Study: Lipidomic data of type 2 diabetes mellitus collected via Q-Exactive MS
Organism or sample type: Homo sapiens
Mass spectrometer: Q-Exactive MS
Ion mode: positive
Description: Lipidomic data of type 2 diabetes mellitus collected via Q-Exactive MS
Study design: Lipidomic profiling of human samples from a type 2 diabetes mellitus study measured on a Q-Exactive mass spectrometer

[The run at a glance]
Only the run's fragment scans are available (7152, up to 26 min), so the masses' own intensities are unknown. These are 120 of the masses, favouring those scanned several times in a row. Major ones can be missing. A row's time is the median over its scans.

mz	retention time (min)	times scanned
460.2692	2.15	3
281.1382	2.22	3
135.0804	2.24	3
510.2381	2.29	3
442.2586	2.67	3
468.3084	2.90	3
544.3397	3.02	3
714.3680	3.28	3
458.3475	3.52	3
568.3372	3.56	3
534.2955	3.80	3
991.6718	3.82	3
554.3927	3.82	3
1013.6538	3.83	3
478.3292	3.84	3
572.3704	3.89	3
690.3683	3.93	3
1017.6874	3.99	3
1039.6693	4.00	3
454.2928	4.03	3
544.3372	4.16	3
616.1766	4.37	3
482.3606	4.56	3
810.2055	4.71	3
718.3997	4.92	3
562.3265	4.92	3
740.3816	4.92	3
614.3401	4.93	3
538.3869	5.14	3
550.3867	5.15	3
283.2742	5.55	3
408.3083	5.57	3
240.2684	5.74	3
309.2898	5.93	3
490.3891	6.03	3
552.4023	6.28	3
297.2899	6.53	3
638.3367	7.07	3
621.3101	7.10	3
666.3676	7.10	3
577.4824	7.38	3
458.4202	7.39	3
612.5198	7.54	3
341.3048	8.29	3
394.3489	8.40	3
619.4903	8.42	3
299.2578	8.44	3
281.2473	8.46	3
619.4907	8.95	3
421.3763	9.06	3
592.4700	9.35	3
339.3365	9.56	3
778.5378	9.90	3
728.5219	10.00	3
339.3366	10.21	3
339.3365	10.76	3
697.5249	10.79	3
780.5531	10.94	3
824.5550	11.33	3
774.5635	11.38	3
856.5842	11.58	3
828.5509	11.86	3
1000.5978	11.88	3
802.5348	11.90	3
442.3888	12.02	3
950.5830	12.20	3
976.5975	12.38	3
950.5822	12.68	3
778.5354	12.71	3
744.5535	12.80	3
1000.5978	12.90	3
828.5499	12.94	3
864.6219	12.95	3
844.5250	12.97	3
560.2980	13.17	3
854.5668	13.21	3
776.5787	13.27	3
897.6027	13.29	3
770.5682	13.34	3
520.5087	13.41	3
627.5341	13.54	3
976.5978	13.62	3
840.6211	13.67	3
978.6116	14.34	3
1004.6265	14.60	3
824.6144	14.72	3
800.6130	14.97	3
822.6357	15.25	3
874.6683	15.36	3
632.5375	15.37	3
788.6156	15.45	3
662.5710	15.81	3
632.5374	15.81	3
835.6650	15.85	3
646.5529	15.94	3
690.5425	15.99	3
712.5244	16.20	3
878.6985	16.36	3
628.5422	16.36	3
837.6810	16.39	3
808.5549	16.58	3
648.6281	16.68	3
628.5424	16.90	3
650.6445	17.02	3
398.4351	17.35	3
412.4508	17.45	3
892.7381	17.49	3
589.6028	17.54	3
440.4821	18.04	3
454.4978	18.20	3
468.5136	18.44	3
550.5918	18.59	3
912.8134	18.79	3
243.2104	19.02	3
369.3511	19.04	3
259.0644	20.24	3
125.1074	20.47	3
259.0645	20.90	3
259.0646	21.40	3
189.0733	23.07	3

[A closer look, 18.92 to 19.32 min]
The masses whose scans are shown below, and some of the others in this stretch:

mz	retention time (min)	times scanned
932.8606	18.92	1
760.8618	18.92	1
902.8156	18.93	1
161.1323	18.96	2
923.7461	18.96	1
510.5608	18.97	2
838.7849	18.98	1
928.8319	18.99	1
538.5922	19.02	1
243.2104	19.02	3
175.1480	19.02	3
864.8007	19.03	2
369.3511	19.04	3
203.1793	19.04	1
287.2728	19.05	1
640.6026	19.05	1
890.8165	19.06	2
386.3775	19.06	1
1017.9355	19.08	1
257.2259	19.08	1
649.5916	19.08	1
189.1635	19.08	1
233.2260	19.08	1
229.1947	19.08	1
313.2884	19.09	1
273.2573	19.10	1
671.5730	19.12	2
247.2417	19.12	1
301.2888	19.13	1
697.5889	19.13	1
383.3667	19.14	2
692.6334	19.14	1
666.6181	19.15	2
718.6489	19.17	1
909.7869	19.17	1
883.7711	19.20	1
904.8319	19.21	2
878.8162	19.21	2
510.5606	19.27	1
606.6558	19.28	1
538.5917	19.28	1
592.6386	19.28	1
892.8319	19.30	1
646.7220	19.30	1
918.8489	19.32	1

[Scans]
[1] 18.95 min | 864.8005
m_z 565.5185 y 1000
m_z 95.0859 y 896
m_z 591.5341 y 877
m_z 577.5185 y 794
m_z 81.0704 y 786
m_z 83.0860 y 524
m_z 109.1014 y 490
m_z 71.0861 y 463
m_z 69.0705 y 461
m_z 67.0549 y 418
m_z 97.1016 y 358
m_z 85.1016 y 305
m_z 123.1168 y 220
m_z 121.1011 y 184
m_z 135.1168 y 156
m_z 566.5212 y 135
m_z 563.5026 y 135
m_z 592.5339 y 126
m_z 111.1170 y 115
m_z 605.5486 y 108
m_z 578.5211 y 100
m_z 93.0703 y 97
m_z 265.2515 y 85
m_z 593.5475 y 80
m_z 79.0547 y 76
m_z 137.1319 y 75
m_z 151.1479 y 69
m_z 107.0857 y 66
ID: triacylglycerol; TG 51:1; C54H102O6; [M+NH4]+. Only the total of carbons and double bonds is known.
Annotated peaks: m/z 67.0549 C5H7+; m/z 69.0705 C5H9+; m/z 71.0861 C5H11+; m/z 79.0547 C6H7+; m/z 81.0704 C6H9+; m/z 83.0860 C6H11+; m/z 85.1016 C6H13+; m/z 93.0703 C7H9+; m/z 95.0859 C7H11+; m/z 97.1016 C7H13+; m/z 107.0857 C8H11+; m/z 109.1014 C8H13+; m/z 111.1170 C8H15+; m/z 121.1011 C9H13+; m/z 123.1168 C9H15+; m/z 135.1168 C10H15+; m/z 137.1319 C10H17+; m/z 151.1479 C11H19+; m/z 565.5185 C36H69O4+; m/z 577.5185 C37H69O4+; m/z 591.5341 C38H71O4+

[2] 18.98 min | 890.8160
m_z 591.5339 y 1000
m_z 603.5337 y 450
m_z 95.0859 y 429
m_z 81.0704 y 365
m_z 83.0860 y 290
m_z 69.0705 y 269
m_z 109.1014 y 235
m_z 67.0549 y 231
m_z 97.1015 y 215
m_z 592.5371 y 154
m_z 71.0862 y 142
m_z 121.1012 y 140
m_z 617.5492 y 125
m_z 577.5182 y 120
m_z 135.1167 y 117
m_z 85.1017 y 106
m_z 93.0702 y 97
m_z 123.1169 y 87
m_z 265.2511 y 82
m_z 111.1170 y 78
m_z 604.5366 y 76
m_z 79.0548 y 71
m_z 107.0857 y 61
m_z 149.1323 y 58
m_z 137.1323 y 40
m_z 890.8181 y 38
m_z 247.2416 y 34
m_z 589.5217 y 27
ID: Lipid: TG 53:2 (C56H104O6, [M+NH4]+).
Annotated peaks: m/z 67.0549 C5H7+; m/z 69.0705 C5H9+; m/z 71.0862 C5H11+; m/z 79.0548 C6H7+; m/z 81.0704 C6H9+; m/z 83.0860 C6H11+; m/z 85.1017 C6H13+; m/z 93.0702 C7H9+; m/z 95.0859 C7H11+; m/z 97.1015 C7H13+; m/z 107.0857 C8H11+; m/z 109.1014 C8H13+; m/z 111.1170 C8H15+; m/z 121.1012 C9H13+; m/z 123.1169 C9H15+; m/z 135.1167 C10H15+; m/z 149.1323 C11H17+; m/z 890.8181 precursor

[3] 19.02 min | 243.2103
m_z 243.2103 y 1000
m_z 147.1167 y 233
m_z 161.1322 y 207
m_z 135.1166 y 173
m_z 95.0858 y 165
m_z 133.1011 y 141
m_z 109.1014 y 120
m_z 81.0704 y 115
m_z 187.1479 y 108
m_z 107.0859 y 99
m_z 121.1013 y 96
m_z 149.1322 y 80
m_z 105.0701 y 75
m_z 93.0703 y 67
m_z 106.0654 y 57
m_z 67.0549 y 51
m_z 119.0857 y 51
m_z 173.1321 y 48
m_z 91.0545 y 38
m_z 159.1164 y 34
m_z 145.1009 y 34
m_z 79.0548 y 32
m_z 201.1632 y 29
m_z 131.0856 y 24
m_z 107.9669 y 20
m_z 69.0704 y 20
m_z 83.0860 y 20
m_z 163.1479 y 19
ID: Ion formula C18H27+; adduct and structure open. Confidence 1.00.
Annotated peaks: m/z 67.0549 C5H7+; m/z 69.0704 C5H9+; m/z 79.0548 C6H7+; m/z 81.0704 C6H9+; m/z 83.0860 C6H11+; m/z 91.0545 C7H7+; m/z 93.0703 C7H9+; m/z 95.0858 C7H11+; m/z 105.0701 C8H9+; m/z 107.0859 C8H11+; m/z 109.1014 C8H13+; m/z 119.0857 C9H11+; m/z 121.1013 C9H13+; m/z 131.0856 C10H11+; m/z 133.1011 C10H13+; m/z 135.1166 C10H15+; m/z 145.1009 C11H13+ (loss of C7H14); m/z 147.1167 C11H15+ (loss of C7H12); m/z 149.1322 C11H17+ (loss of C7H10); m/z 159.1164 C12H15+ (loss of C6H12); m/z 161.1322 C12H17+ (loss of C6H10); m/z 163.1479 C12H19+ (loss of C6H8); m/z 173.1321 C13H17+ (loss of C5H10); m/z 187.1479 C14H19+ (loss of C4H8); m/z 243.2103 precursor

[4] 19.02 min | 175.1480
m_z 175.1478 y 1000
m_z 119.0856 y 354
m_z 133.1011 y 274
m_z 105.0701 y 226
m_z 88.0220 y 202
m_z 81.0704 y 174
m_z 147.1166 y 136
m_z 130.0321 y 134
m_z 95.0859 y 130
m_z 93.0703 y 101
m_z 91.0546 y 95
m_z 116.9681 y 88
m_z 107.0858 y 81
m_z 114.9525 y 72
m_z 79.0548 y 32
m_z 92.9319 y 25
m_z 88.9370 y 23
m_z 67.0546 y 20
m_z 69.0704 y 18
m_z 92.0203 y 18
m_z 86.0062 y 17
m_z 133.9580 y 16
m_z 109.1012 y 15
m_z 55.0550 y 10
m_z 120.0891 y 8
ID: Ion formula C13H19+; adduct and structure open. Confidence 1.00.
Annotated peaks: m/z 67.0546 C5H7+; m/z 69.0704 C5H9+; m/z 79.0548 C6H7+ (loss of C7H12); m/z 81.0704 C6H9+ (loss of C7H10); m/z 91.0546 C7H7+ (loss of C6H12); m/z 93.0703 C7H9+ (loss of C6H10); m/z 95.0859 C7H11+ (loss of C6H8); m/z 105.0701 C8H9+ (loss of C5H10); m/z 107.0858 C8H11+ (loss of C5H8); m/z 109.1012 C8H13+ (loss of C5H6); m/z 119.0856 C9H11+ (loss of C4H8); m/z 133.1011 C10H13+ (loss of C3H6); m/z 147.1166 C11H15+ (loss of C2H4); m/z 175.1478 precursor
Candidates for C13H20O [M+H-H2O]+, with the chance of each: 2,5,5-trimethyl-1,3,6,7-tetrahydronaphthalen-2-ol, CC1(O)CC=C2C(=CCCC2(C)C)C1: 0.12; CC1=CC2=CC(O)CC(C)(C)C2CC1 (in silico): 0.03; not listed: 0.85

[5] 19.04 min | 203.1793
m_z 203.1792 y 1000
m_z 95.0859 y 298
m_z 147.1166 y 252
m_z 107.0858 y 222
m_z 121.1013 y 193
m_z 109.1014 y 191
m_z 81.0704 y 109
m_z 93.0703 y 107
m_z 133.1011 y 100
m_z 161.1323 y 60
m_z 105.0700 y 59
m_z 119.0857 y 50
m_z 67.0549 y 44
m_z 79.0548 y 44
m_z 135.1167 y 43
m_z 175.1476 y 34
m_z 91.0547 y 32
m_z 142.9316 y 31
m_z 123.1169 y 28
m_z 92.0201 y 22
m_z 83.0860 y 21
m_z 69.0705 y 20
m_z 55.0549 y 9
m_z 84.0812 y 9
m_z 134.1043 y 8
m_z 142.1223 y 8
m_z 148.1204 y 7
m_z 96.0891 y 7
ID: Ion formula C15H23+; adduct and structure open. Confidence 1.00.
Annotated peaks: m/z 67.0549 C5H7+; m/z 69.0705 C5H9+; m/z 79.0548 C6H7+; m/z 81.0704 C6H9+; m/z 83.0860 C6H11+; m/z 91.0547 C7H7+; m/z 93.0703 C7H9+; m/z 95.0859 C7H11+; m/z 105.0700 C8H9+ (loss of C7H14); m/z 107.0858 C8H11+ (loss of C7H12); m/z 109.1014 C8H13+ (loss of C7H10); m/z 119.0857 C9H11+ (loss of C6H12); m/z 121.1013 C9H13+ (loss of C6H10); m/z 123.1169 C9H15+ (loss of C6H8); m/z 133.1011 C10H13+ (loss of C5H10); m/z 135.1167 C10H15+ (loss of C5H8); m/z 147.1166 C11H15+ (loss of C4H8); m/z 161.1323 C12H17+ (loss of C3H6); m/z 175.1476 C13H19+ (loss of C2H4); m/z 203.1792 precursor

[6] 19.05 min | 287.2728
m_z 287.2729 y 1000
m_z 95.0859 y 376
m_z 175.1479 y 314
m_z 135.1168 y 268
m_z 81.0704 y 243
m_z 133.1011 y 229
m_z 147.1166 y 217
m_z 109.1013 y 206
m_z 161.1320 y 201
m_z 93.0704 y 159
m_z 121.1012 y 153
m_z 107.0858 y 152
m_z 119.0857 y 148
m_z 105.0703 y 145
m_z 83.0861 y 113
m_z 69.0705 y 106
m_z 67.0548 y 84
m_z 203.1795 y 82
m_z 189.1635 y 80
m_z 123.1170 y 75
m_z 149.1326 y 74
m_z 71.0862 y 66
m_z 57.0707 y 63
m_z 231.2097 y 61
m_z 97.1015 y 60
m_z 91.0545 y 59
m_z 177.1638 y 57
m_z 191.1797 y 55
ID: Ion formula C21H35+; adduct and structure open. Confidence 0.99.
Annotated peaks: m/z 57.0707 C4H9+; m/z 67.0548 C5H7+; m/z 69.0705 C5H9+; m/z 71.0862 C5H11+; m/z 81.0704 C6H9+; m/z 83.0861 C6H11+; m/z 91.0545 C7H7+; m/z 93.0704 C7H9+; m/z 95.0859 C7H11+; m/z 97.1015 C7H13+; m/z 105.0703 C8H9+; m/z 107.0858 C8H11+; m/z 109.1013 C8H13+; m/z 119.0857 C9H11+; m/z 121.1012 C9H13+; m/z 123.1170 C9H15+; m/z 133.1011 C10H13+; m/z 135.1168 C10H15+; m/z 147.1166 C11H15+; m/z 149.1326 C11H17+; m/z 161.1320 C12H17+; m/z 175.1479 C13H19+; m/z 177.1638 C13H21+; m/z 189.1635 C14H21+ (loss of C7H14); m/z 191.1797 C14H23+ (loss of C7H12); m/z 203.1795 C15H23+ (loss of C6H12); m/z 287.2729 precursor

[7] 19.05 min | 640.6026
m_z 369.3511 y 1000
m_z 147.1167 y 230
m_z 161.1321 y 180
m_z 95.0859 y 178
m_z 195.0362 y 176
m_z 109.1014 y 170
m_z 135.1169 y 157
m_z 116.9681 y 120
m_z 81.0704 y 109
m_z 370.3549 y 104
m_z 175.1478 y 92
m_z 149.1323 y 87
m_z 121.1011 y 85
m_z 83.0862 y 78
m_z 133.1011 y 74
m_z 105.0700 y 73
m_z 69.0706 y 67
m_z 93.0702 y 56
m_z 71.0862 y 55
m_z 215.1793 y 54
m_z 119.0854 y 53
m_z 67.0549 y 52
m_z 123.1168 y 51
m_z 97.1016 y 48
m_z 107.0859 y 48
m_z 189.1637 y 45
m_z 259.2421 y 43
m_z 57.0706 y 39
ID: Level 3: CE 16:1 | C43H74O2 | [M+NH4]+.
Annotated peaks: m/z 67.0549 C5H7+; m/z 69.0706 C5H9+; m/z 71.0862 C5H11+; m/z 81.0704 C6H9+; m/z 83.0862 C6H11+; m/z 93.0702 C7H9+; m/z 95.0859 C7H11+; m/z 97.1016 C7H13+; m/z 105.0700 C8H9+; m/z 107.0859 C8H11+; m/z 109.1014 C8H13+; m/z 119.0854 C9H11+; m/z 121.1011 C9H13+; m/z 123.1168 C9H15+; m/z 133.1011 C10H13+; m/z 135.1169 C10H15+; m/z 147.1167 C11H15+; m/z 149.1323 C11H17+; m/z 161.1321 C12H17+; m/z 175.1478 C13H19+; m/z 189.1637 C14H21+; m/z 215.1793 C16H23+; m/z 259.2421 C19H31+

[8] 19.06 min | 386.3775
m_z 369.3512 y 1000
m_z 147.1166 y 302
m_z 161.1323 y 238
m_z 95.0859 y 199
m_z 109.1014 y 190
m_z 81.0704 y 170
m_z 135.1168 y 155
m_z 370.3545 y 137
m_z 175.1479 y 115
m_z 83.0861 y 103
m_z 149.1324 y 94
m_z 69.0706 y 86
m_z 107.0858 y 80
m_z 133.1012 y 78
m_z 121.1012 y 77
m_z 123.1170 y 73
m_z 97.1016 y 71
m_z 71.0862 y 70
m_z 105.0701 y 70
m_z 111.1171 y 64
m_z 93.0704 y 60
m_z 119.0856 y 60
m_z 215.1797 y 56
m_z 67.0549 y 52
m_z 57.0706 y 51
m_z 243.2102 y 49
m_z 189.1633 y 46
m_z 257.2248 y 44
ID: Ion formula C27H48N+; adduct and structure open. Confidence 1.00. Likely class: Steroids and steroid derivatives.
Annotated peaks: m/z 57.0706 C4H9+; m/z 67.0549 C5H7+; m/z 69.0706 C5H9+; m/z 71.0862 C5H11+; m/z 81.0704 C6H9+; m/z 83.0861 C6H11+; m/z 93.0704 C7H9+; m/z 95.0859 C7H11+; m/z 97.1016 C7H13+; m/z 105.0701 C8H9+; m/z 107.0858 C8H11+; m/z 109.1014 C8H13+; m/z 111.1171 C8H15+; m/z 119.0856 C9H11+; m/z 121.1012 C9H13+; m/z 123.1170 C9H15+; m/z 133.1012 C10H13+; m/z 135.1168 C10H15+; m/z 147.1166 C11H15+; m/z 149.1324 C11H17+; m/z 161.1323 C12H17+; m/z 175.1479 C13H19+; m/z 189.1633 C14H21+; m/z 215.1797 C16H23+; m/z 369.3512 C27H45+ (loss of NH3)

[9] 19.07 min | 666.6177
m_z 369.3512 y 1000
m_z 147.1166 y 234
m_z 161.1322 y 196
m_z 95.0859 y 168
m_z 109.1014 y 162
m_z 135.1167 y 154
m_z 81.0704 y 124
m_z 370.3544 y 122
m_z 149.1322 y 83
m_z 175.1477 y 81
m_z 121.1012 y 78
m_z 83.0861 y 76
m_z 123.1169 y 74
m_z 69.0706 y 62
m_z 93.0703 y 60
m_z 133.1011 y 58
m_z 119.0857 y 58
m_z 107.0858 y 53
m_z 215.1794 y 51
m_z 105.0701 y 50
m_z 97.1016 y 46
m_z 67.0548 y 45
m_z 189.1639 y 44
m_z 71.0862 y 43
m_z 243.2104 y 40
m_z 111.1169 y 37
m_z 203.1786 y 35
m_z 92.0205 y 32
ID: [M+NH4]+ of CE 18:2, C45H76O2 (rule-based lipid annotation).
Annotated peaks: m/z 67.0548 C5H7+; m/z 69.0706 C5H9+; m/z 71.0862 C5H11+; m/z 81.0704 C6H9+; m/z 83.0861 C6H11+; m/z 93.0703 C7H9+; m/z 95.0859 C7H11+; m/z 97.1016 C7H13+; m/z 105.0701 C8H9+; m/z 107.0858 C8H11+; m/z 109.1014 C8H13+; m/z 119.0857 C9H11+; m/z 121.1012 C9H13+; m/z 123.1169 C9H15+; m/z 133.1011 C10H13+; m/z 135.1167 C10H15+; m/z 147.1166 C11H15+; m/z 149.1322 C11H17+; m/z 161.1322 C12H17+; m/z 175.1477 C13H19+; m/z 189.1639 C14H21+; m/z 215.1794 C16H23+; m/z 243.2104 C18H27+; m/z 369.3512 C27H45+

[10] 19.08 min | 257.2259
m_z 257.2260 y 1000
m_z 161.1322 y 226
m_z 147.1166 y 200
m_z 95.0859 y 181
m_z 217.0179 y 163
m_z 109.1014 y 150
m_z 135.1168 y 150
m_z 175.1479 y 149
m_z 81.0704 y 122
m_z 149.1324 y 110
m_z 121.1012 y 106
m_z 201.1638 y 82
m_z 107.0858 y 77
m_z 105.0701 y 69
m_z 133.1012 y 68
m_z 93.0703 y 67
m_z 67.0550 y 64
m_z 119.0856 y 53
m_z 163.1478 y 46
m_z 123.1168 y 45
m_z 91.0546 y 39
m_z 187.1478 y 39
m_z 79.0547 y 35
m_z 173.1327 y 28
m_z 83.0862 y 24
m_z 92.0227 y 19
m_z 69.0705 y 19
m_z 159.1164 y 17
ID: Ion formula C19H29+; adduct and structure open. Confidence 1.00. Likely class: Steroids and steroid derivatives.
Annotated peaks: m/z 67.0550 C5H7+; m/z 69.0705 C5H9+; m/z 79.0547 C6H7+; m/z 81.0704 C6H9+; m/z 83.0862 C6H11+; m/z 91.0546 C7H7+; m/z 93.0703 C7H9+; m/z 95.0859 C7H11+; m/z 105.0701 C8H9+; m/z 107.0858 C8H11+; m/z 109.1014 C8H13+; m/z 119.0856 C9H11+; m/z 121.1012 C9H13+; m/z 123.1168 C9H15+; m/z 133.1012 C10H13+; m/z 135.1168 C10H15+; m/z 147.1166 C11H15+; m/z 149.1324 C11H17+; m/z 159.1164 C12H15+ (loss of C7H14); m/z 161.1322 C12H17+ (loss of C7H12); m/z 163.1478 C12H19+ (loss of C7H10); m/z 173.1327 C13H17+ (loss of C6H12); m/z 175.1479 C13H19+ (loss of C6H10); m/z 187.1478 C14H19+ (loss of C5H10); m/z 201.1638 C15H21+ (loss of C4H8); m/z 257.2260 precursor
Candidates, with the chance of each: Androstane-3,17-diol, CC12CCC3C(CCC4CC(O)CCC43C)C1CCC2O as [M+H-2H2O]+: 0.17; CC12CCCC1C1CC=C3CC(O)CCC3(C)C1CC2 as [M+H-H2O]+: 0.09; CC12CCCC=C1CCC1C2CCC2(C)C(O)CCC12 as [M+H-H2O]+: 0.09; not listed: 0.65

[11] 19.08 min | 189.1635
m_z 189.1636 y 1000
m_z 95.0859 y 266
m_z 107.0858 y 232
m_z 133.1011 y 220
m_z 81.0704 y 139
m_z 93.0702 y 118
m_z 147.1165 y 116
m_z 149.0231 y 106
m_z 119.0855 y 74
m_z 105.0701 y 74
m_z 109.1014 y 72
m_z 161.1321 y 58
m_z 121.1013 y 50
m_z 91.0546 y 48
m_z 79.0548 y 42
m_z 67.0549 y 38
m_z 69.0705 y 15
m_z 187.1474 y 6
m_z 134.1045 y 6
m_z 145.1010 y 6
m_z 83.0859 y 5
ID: Ion formula C14H21+; adduct and structure open. Confidence 1.00.
Annotated peaks: m/z 67.0549 C5H7+; m/z 69.0705 C5H9+; m/z 79.0548 C6H7+; m/z 81.0704 C6H9+; m/z 91.0546 C7H7+ (loss of C7H14); m/z 93.0702 C7H9+ (loss of C7H12); m/z 95.0859 C7H11+ (loss of C7H10); m/z 105.0701 C8H9+ (loss of C6H12); m/z 107.0858 C8H11+ (loss of C6H10); m/z 109.1014 C8H13+ (loss of C6H8); m/z 119.0855 C9H11+ (loss of C5H10); m/z 121.1013 C9H13+ (loss of C5H8); m/z 133.1011 C10H13+ (loss of C4H8); m/z 147.1165 C11H15+ (loss of C3H6); m/z 161.1321 C12H17+ (loss of C2H4); m/z 189.1636 precursor

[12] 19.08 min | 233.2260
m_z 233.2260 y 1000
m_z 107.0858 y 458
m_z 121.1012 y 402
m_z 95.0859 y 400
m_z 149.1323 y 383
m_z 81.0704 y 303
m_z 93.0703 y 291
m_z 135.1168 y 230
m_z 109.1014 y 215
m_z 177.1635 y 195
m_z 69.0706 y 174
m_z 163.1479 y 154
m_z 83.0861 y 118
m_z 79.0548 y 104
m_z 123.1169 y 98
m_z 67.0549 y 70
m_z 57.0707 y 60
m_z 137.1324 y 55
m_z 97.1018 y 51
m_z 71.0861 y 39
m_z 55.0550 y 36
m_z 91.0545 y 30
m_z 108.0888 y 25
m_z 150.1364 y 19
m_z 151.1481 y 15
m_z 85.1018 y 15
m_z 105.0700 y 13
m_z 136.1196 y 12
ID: Ion formula C17H29+; adduct and structure open. Confidence 1.00.
Annotated peaks: m/z 55.0550 C4H7+; m/z 57.0707 C4H9+; m/z 67.0549 C5H7+; m/z 69.0706 C5H9+; m/z 71.0861 C5H11+; m/z 79.0548 C6H7+; m/z 81.0704 C6H9+; m/z 83.0861 C6H11+; m/z 91.0545 C7H7+; m/z 93.0703 C7H9+; m/z 95.0859 C7H11+; m/z 97.1018 C7H13+; m/z 107.0858 C8H11+; m/z 109.1014 C8H13+; m/z 121.1012 C9H13+; m/z 123.1169 C9H15+; m/z 135.1168 C10H15+ (loss of C7H14); m/z 137.1324 C10H17+ (loss of C7H12); m/z 149.1323 C11H17+ (loss of C6H12); m/z 163.1479 C12H19+ (loss of C5H10); m/z 177.1635 C13H21+ (loss of C4H8); m/z 233.2260 precursor
Candidates for C17H30O [M+H-H2O]+, with the chance of each: heptadeca-7,9,12-trien-6-ol, CCCCC=CCC=CC=CC(O)CCCCC: 0.11; C=CCCCCCC(O)C=CC=CCCCCC (in silico): 0.04; not listed: 0.85

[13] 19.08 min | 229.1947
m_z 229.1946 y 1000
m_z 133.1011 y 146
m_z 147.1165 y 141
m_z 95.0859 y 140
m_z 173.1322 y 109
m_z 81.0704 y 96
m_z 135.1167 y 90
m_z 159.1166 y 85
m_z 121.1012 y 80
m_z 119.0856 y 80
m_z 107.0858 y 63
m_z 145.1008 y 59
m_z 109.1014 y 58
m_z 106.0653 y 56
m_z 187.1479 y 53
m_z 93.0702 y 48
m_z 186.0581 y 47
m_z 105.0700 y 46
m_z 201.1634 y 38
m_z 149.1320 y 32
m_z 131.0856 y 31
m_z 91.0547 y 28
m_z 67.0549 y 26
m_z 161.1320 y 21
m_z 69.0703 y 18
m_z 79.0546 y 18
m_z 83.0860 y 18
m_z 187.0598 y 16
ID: Ion formula C17H25+; adduct and structure open. Confidence 0.99.
Annotated peaks: m/z 67.0549 C5H7+; m/z 69.0703 C5H9+; m/z 79.0546 C6H7+; m/z 81.0704 C6H9+; m/z 83.0860 C6H11+; m/z 91.0547 C7H7+; m/z 93.0702 C7H9+; m/z 95.0859 C7H11+; m/z 105.0700 C8H9+; m/z 107.0858 C8H11+; m/z 109.1014 C8H13+; m/z 119.0856 C9H11+; m/z 121.1012 C9H13+; m/z 131.0856 C10H11+ (loss of C7H14); m/z 133.1011 C10H13+ (loss of C7H12); m/z 135.1167 C10H15+ (loss of C7H10); m/z 145.1008 C11H13+ (loss of C6H12); m/z 147.1165 C11H15+ (loss of C6H10); m/z 149.1320 C11H17+ (loss of C6H8); m/z 159.1166 C12H15+ (loss of C5H10); m/z 161.1320 C12H17+ (loss of C5H8); m/z 173.1322 C13H17+ (loss of C4H8); m/z 187.1479 C14H19+ (loss of C3H6); m/z 201.1634 C15H21+ (loss of C2H4); m/z 229.1946 precursor

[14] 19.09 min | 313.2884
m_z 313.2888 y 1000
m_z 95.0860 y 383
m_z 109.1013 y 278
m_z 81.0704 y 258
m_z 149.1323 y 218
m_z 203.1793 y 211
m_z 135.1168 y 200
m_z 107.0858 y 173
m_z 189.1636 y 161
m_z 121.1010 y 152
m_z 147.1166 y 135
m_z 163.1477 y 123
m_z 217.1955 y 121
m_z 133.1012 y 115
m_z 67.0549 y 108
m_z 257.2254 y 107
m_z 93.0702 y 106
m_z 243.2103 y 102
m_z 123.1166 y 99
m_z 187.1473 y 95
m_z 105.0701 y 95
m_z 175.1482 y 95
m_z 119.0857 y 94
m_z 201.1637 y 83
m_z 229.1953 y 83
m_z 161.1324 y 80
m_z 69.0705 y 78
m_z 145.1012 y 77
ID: Ion formula C23H37+; adduct and structure open. Confidence 0.90.
Annotated peaks: m/z 67.0549 C5H7+; m/z 69.0705 C5H9+; m/z 81.0704 C6H9+; m/z 93.0702 C7H9+; m/z 95.0860 C7H11+; m/z 105.0701 C8H9+; m/z 107.0858 C8H11+; m/z 109.1013 C8H13+; m/z 119.0857 C9H11+; m/z 121.1010 C9H13+; m/z 123.1166 C9H15+; m/z 133.1012 C10H13+; m/z 135.1168 C10H15+; m/z 145.1012 C11H13+; m/z 147.1166 C11H15+; m/z 149.1323 C11H17+; m/z 161.1324 C12H17+; m/z 163.1477 C12H19+; m/z 175.1482 C13H19+; m/z 189.1636 C14H21+; m/z 201.1637 C15H21+; m/z 203.1793 C15H23+; m/z 217.1955 C16H25+ (loss of C7H12); m/z 229.1953 C17H25+ (loss of C6H12); m/z 313.2888 precursor

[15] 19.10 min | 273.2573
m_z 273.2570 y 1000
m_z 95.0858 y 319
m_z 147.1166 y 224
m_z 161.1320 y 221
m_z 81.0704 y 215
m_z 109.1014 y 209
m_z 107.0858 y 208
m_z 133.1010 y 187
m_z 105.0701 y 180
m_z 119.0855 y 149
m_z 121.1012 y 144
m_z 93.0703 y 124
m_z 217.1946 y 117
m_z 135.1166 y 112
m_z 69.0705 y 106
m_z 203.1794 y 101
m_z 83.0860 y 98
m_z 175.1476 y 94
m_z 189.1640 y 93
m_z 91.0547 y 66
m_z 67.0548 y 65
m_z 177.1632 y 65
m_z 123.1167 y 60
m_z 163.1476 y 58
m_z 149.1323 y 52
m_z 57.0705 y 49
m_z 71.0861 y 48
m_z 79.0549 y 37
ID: Ion formula C20H33+; adduct and structure open. Confidence 1.00.
Annotated peaks: m/z 57.0705 C4H9+; m/z 67.0548 C5H7+; m/z 69.0705 C5H9+; m/z 71.0861 C5H11+; m/z 79.0549 C6H7+; m/z 81.0704 C6H9+; m/z 83.0860 C6H11+; m/z 91.0547 C7H7+; m/z 93.0703 C7H9+; m/z 95.0858 C7H11+; m/z 105.0701 C8H9+; m/z 107.0858 C8H11+; m/z 109.1014 C8H13+; m/z 119.0855 C9H11+; m/z 121.1012 C9H13+; m/z 123.1167 C9H15+; m/z 133.1010 C10H13+; m/z 135.1166 C10H15+; m/z 147.1166 C11H15+; m/z 149.1323 C11H17+; m/z 161.1320 C12H17+; m/z 163.1476 C12H19+; m/z 175.1476 C13H19+ (loss of C7H14); m/z 189.1640 C14H21+ (loss of C6H12); m/z 203.1794 C15H23+ (loss of C5H10); m/z 273.2570 precursor

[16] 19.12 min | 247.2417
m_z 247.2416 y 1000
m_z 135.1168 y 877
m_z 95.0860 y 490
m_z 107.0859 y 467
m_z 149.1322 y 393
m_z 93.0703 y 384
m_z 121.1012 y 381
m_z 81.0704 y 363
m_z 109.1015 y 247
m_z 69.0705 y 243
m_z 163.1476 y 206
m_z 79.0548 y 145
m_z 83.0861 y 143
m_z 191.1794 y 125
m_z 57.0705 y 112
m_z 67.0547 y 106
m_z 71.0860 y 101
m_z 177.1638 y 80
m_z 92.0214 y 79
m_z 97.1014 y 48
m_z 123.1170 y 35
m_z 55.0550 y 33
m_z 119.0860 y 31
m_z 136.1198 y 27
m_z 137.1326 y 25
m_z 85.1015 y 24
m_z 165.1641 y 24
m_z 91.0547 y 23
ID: Ion formula C18H31+; adduct and structure open. Confidence 1.00.
Annotated peaks: m/z 57.0705 C4H9+; m/z 67.0547 C5H7+; m/z 69.0705 C5H9+; m/z 71.0860 C5H11+; m/z 79.0548 C6H7+; m/z 81.0704 C6H9+; m/z 83.0861 C6H11+; m/z 93.0703 C7H9+; m/z 95.0860 C7H11+; m/z 97.1014 C7H13+; m/z 107.0859 C8H11+; m/z 109.1015 C8H13+; m/z 121.1012 C9H13+; m/z 135.1168 C10H15+; m/z 149.1322 C11H17+ (loss of C7H14); m/z 163.1476 C12H19+ (loss of C6H12); m/z 177.1638 C13H21+ (loss of C5H10); m/z 191.1794 C14H23+ (loss of C4H8); m/z 247.2416 precursor

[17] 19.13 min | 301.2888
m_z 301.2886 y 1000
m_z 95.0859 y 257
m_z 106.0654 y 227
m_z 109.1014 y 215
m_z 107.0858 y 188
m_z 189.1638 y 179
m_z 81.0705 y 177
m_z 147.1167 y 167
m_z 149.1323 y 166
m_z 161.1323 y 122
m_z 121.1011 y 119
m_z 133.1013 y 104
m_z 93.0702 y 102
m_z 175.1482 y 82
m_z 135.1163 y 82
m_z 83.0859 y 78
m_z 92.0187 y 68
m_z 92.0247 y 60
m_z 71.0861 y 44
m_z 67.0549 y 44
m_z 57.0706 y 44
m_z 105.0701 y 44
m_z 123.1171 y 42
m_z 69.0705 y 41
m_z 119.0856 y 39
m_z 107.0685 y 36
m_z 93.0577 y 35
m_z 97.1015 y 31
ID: Ion formula C22H37+; adduct and structure open. Confidence 0.97.
Annotated peaks: m/z 57.0706 C4H9+; m/z 67.0549 C5H7+; m/z 69.0705 C5H9+; m/z 71.0861 C5H11+; m/z 81.0705 C6H9+; m/z 83.0859 C6H11+; m/z 93.0702 C7H9+; m/z 95.0859 C7H11+; m/z 97.1015 C7H13+; m/z 105.0701 C8H9+; m/z 107.0858 C8H11+; m/z 109.1014 C8H13+; m/z 119.0856 C9H11+; m/z 121.1011 C9H13+; m/z 123.1171 C9H15+; m/z 133.1013 C10H13+; m/z 135.1163 C10H15+; m/z 147.1167 C11H15+; m/z 149.1323 C11H17+; m/z 161.1323 C12H17+; m/z 175.1482 C13H19+; m/z 189.1638 C14H21+; m/z 301.2886 precursor

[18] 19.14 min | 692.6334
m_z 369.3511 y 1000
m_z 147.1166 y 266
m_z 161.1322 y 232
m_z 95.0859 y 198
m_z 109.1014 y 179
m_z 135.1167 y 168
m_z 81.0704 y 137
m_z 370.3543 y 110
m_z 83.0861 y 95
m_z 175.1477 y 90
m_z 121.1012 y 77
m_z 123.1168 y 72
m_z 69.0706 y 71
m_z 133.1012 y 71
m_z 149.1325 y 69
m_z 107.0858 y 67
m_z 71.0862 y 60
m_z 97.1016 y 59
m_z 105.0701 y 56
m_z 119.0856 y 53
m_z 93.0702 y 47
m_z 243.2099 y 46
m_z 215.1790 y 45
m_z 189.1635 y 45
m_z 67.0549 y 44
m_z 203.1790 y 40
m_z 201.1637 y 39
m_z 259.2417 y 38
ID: CE 20:3, C47H78O2, [M+NH4]+; cholesteryl ester by its class-specific fragments.
Annotated peaks: m/z 67.0549 C5H7+; m/z 69.0706 C5H9+; m/z 71.0862 C5H11+; m/z 81.0704 C6H9+; m/z 83.0861 C6H11+; m/z 93.0702 C7H9+; m/z 95.0859 C7H11+; m/z 97.1016 C7H13+; m/z 105.0701 C8H9+; m/z 107.0858 C8H11+; m/z 109.1014 C8H13+; m/z 119.0856 C9H11+; m/z 121.1012 C9H13+; m/z 123.1168 C9H15+; m/z 133.1012 C10H13+; m/z 135.1167 C10H15+; m/z 147.1166 C11H15+; m/z 149.1325 C11H17+; m/z 161.1322 C12H17+; m/z 175.1477 C13H19+; m/z 189.1635 C14H21+; m/z 203.1790 C15H23+; m/z 215.1790 C16H23+

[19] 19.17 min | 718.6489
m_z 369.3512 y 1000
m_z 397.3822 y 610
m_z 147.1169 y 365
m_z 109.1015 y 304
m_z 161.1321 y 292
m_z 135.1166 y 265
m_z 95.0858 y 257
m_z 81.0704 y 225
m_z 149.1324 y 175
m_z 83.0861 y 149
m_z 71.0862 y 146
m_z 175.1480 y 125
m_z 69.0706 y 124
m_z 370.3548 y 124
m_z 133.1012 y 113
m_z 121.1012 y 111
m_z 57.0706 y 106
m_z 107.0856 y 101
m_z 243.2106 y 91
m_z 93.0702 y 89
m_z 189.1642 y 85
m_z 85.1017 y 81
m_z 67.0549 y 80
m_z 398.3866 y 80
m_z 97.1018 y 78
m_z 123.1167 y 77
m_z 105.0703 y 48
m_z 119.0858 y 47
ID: [M+NH4]+ of CE 22:4, C49H80O2 (rule-based lipid annotation). The chain is known only by its carbons and double bonds.
Annotated peaks: m/z 57.0706 C4H9+; m/z 67.0549 C5H7+; m/z 69.0706 C5H9+; m/z 71.0862 C5H11+; m/z 81.0704 C6H9+; m/z 83.0861 C6H11+; m/z 85.1017 C6H13+; m/z 93.0702 C7H9+; m/z 95.0858 C7H11+; m/z 97.1018 C7H13+; m/z 105.0703 C8H9+; m/z 107.0856 C8H11+; m/z 109.1015 C8H13+; m/z 119.0858 C9H11+; m/z 121.1012 C9H13+; m/z 123.1167 C9H15+; m/z 133.1012 C10H13+; m/z 135.1166 C10H15+; m/z 147.1169 C11H15+; m/z 149.1324 C11H17+; m/z 161.1321 C12H17+; m/z 175.1480 C13H19+; m/z 189.1642 C14H21+; m/z 243.2106 C18H27+; m/z 369.3512 C27H45+

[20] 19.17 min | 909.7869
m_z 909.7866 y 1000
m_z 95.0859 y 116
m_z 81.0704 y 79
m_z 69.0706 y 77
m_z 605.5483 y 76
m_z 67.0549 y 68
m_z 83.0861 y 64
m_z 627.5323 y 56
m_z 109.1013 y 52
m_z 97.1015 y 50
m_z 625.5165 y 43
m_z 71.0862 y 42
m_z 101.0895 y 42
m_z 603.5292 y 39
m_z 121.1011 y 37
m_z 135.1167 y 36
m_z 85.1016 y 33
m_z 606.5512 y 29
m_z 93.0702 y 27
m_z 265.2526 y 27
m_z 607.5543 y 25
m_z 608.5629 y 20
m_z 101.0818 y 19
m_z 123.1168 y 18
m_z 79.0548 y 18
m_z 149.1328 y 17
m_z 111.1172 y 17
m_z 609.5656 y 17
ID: Ion C57H106NaO6+, likely [M+Na]+ of C57H106O6; structure open. Confidence 0.94.
Annotated peaks: m/z 67.0549 C5H7+; m/z 69.0706 C5H9+; m/z 71.0862 C5H11+; m/z 79.0548 C6H7+; m/z 81.0704 C6H9+; m/z 83.0861 C6H11+; m/z 85.1016 C6H13+; m/z 93.0702 C7H9+; m/z 95.0859 C7H11+; m/z 97.1015 C7H13+; m/z 109.1013 C8H13+; m/z 111.1172 C8H15+; m/z 121.1011 C9H13+; m/z 123.1168 C9H15+; m/z 135.1167 C10H15+; m/z 149.1328 C11H17+; m/z 265.2526 C18H33O+; m/z 605.5483 C37H74NaO4+; m/z 625.5165 C39H70NaO4+; m/z 627.5323 C39H72NaO4+; m/z 909.7866 precursor

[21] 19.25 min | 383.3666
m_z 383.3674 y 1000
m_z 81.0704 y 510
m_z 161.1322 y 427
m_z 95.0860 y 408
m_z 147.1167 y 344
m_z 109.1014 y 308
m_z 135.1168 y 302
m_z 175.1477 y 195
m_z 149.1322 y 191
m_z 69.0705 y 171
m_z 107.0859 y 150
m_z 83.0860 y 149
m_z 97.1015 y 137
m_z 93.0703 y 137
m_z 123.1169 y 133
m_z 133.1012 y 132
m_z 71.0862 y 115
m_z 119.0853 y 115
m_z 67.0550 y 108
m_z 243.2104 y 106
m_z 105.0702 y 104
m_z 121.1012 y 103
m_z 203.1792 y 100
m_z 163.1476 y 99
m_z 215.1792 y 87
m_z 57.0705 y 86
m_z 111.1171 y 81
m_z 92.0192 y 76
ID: Ion formula C28H47+; adduct and structure open. Confidence 1.00. Likely class: Steroids and steroid derivatives.
Annotated peaks: m/z 57.0705 C4H9+; m/z 67.0550 C5H7+; m/z 69.0705 C5H9+; m/z 71.0862 C5H11+; m/z 81.0704 C6H9+; m/z 83.0860 C6H11+; m/z 93.0703 C7H9+; m/z 95.0860 C7H11+; m/z 97.1015 C7H13+; m/z 105.0702 C8H9+; m/z 107.0859 C8H11+; m/z 109.1014 C8H13+; m/z 111.1171 C8H15+; m/z 119.0853 C9H11+; m/z 121.1012 C9H13+; m/z 123.1169 C9H15+; m/z 133.1012 C10H13+; m/z 135.1168 C10H15+; m/z 147.1167 C11H15+; m/z 149.1322 C11H17+; m/z 161.1322 C12H17+; m/z 163.1476 C12H19+; m/z 175.1477 C13H19+; m/z 203.1792 C15H23+; m/z 215.1792 C16H23+; m/z 243.2104 C18H27+; m/z 383.3674 precursor
Candidates, with the chance of each: Campesterol, CC(C)C(C)CCC(C)C1CCC2C3CC=C4CC(O)CCC4(C)C3CCC12C as [M+H-H2O]+: 0.26; 6alpha-hydroxycampestanol, CC(C)C(C)CCC(C)C1CCC2C3CC(O)C4CC(O)CCC4(C)C3CCC12C as [M+H-2H2O]+: 0.04; not listed: 0.70

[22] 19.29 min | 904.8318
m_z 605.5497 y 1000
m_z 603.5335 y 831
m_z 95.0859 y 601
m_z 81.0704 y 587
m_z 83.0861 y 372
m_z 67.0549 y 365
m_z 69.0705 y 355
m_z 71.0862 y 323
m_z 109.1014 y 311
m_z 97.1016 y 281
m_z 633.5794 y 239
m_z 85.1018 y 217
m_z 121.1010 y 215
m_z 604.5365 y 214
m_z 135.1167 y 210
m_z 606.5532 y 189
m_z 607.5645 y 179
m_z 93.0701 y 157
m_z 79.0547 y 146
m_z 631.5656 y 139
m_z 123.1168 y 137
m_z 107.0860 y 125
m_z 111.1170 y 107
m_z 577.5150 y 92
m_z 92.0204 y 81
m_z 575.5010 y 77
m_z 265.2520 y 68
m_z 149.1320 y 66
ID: Elutes with scan 20, and the two masses fit one molecule, C57H106O6, as [M+Na]+ there and [M+NH4]+ here. triacylglycerol; TG 54:2; C57H106O6; [M+NH4]+.
Annotated peaks: m/z 67.0549 C5H7+; m/z 69.0705 C5H9+; m/z 71.0862 C5H11+; m/z 79.0547 C6H7+; m/z 81.0704 C6H9+; m/z 83.0861 C6H11+; m/z 85.1018 C6H13+; m/z 93.0701 C7H9+; m/z 95.0859 C7H11+; m/z 97.1016 C7H13+; m/z 107.0860 C8H11+; m/z 109.1014 C8H13+; m/z 111.1170 C8H15+; m/z 121.1010 C9H13+; m/z 123.1168 C9H15+; m/z 135.1167 C10H15+; m/z 149.1320 C11H17+; m/z 605.5497 C39H73O4+; m/z 631.5656 C41H75O4+

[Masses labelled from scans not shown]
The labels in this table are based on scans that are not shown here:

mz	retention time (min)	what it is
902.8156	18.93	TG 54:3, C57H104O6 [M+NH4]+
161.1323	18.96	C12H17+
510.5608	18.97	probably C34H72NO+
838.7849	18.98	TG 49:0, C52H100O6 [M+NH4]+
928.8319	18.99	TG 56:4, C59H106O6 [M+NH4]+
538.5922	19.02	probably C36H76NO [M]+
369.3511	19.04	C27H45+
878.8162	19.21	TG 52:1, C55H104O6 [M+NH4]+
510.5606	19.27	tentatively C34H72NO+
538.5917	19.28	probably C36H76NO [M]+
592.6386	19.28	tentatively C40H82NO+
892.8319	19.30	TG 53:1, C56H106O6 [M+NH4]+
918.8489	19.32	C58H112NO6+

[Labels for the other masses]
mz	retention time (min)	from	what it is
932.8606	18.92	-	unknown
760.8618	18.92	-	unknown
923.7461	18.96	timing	probably [M+K]+ of the molecule that gives 902.8156 (TG 54:3)
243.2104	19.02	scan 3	C18H27+
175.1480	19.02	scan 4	C13H19+
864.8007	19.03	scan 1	TG 51:1, C54H102O6 [M+NH4]+
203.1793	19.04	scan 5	C15H23+
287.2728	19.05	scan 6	C21H35+
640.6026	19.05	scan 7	CE 16:1, C43H74O2 [M+NH4]+
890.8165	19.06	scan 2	TG 53:2, C56H104O6 [M+NH4]+
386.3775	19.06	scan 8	C27H48N+
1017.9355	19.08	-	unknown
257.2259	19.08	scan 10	C19H29+
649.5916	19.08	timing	probably [M+H]+ of the molecule that gives 666.6181 (CE 18:2)
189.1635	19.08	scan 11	C14H21+
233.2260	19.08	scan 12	C17H29+
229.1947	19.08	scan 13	C17H25+
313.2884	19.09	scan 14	C23H37+
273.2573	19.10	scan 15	C20H33+
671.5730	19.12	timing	probably [M+Na]+ of the molecule that gives 666.6181 (CE 18:2)
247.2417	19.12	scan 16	C18H31+
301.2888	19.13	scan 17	C22H37+
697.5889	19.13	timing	probably [M+Na]+ of the molecule that gives 692.6334 (CE 20:3)
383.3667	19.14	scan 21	C28H47+
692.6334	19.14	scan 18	CE 20:3, C47H78O2 [M+NH4]+
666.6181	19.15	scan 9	CE 18:2, C45H76O2 [M+NH4]+
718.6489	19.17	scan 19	CE 22:4, C49H80O2 [M+NH4]+
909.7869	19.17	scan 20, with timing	probably [M+Na]+ of the molecule that gives 904.8319 (TG 54:2)
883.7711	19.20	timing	probably [M+Na]+ of the molecule that gives 878.8162 (TG 52:1)
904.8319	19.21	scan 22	TG 54:2, C57H106O6 [M+NH4]+
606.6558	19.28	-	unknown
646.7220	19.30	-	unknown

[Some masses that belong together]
- At 18.93 min, 2 masses probably come from one molecule, TG 54:3 (C57H104O6): 902.8156 [M+NH4]+ and 923.7461 [M+K]+.
- At 19.14 min, 2 masses probably come from one molecule, CE 20:3 (C47H78O2): 692.6334 [M+NH4]+ and 697.5889 [M+Na]+.
- At 19.15 min, 3 masses probably come from one molecule, CE 18:2 (C45H76O2): 666.6181 [M+NH4]+, 649.5916 [M+H]+ and 671.5730 [M+Na]+.
- At 19.21 min, 2 masses probably come from one molecule, TG 54:2 (C57H106O6): 904.8319 [M+NH4]+ and 909.7869 [M+Na]+.
- At 19.21 min, 2 masses probably come from one molecule, TG 52:1 (C55H104O6): 878.8162 [M+NH4]+ and 883.7711 [M+Na]+.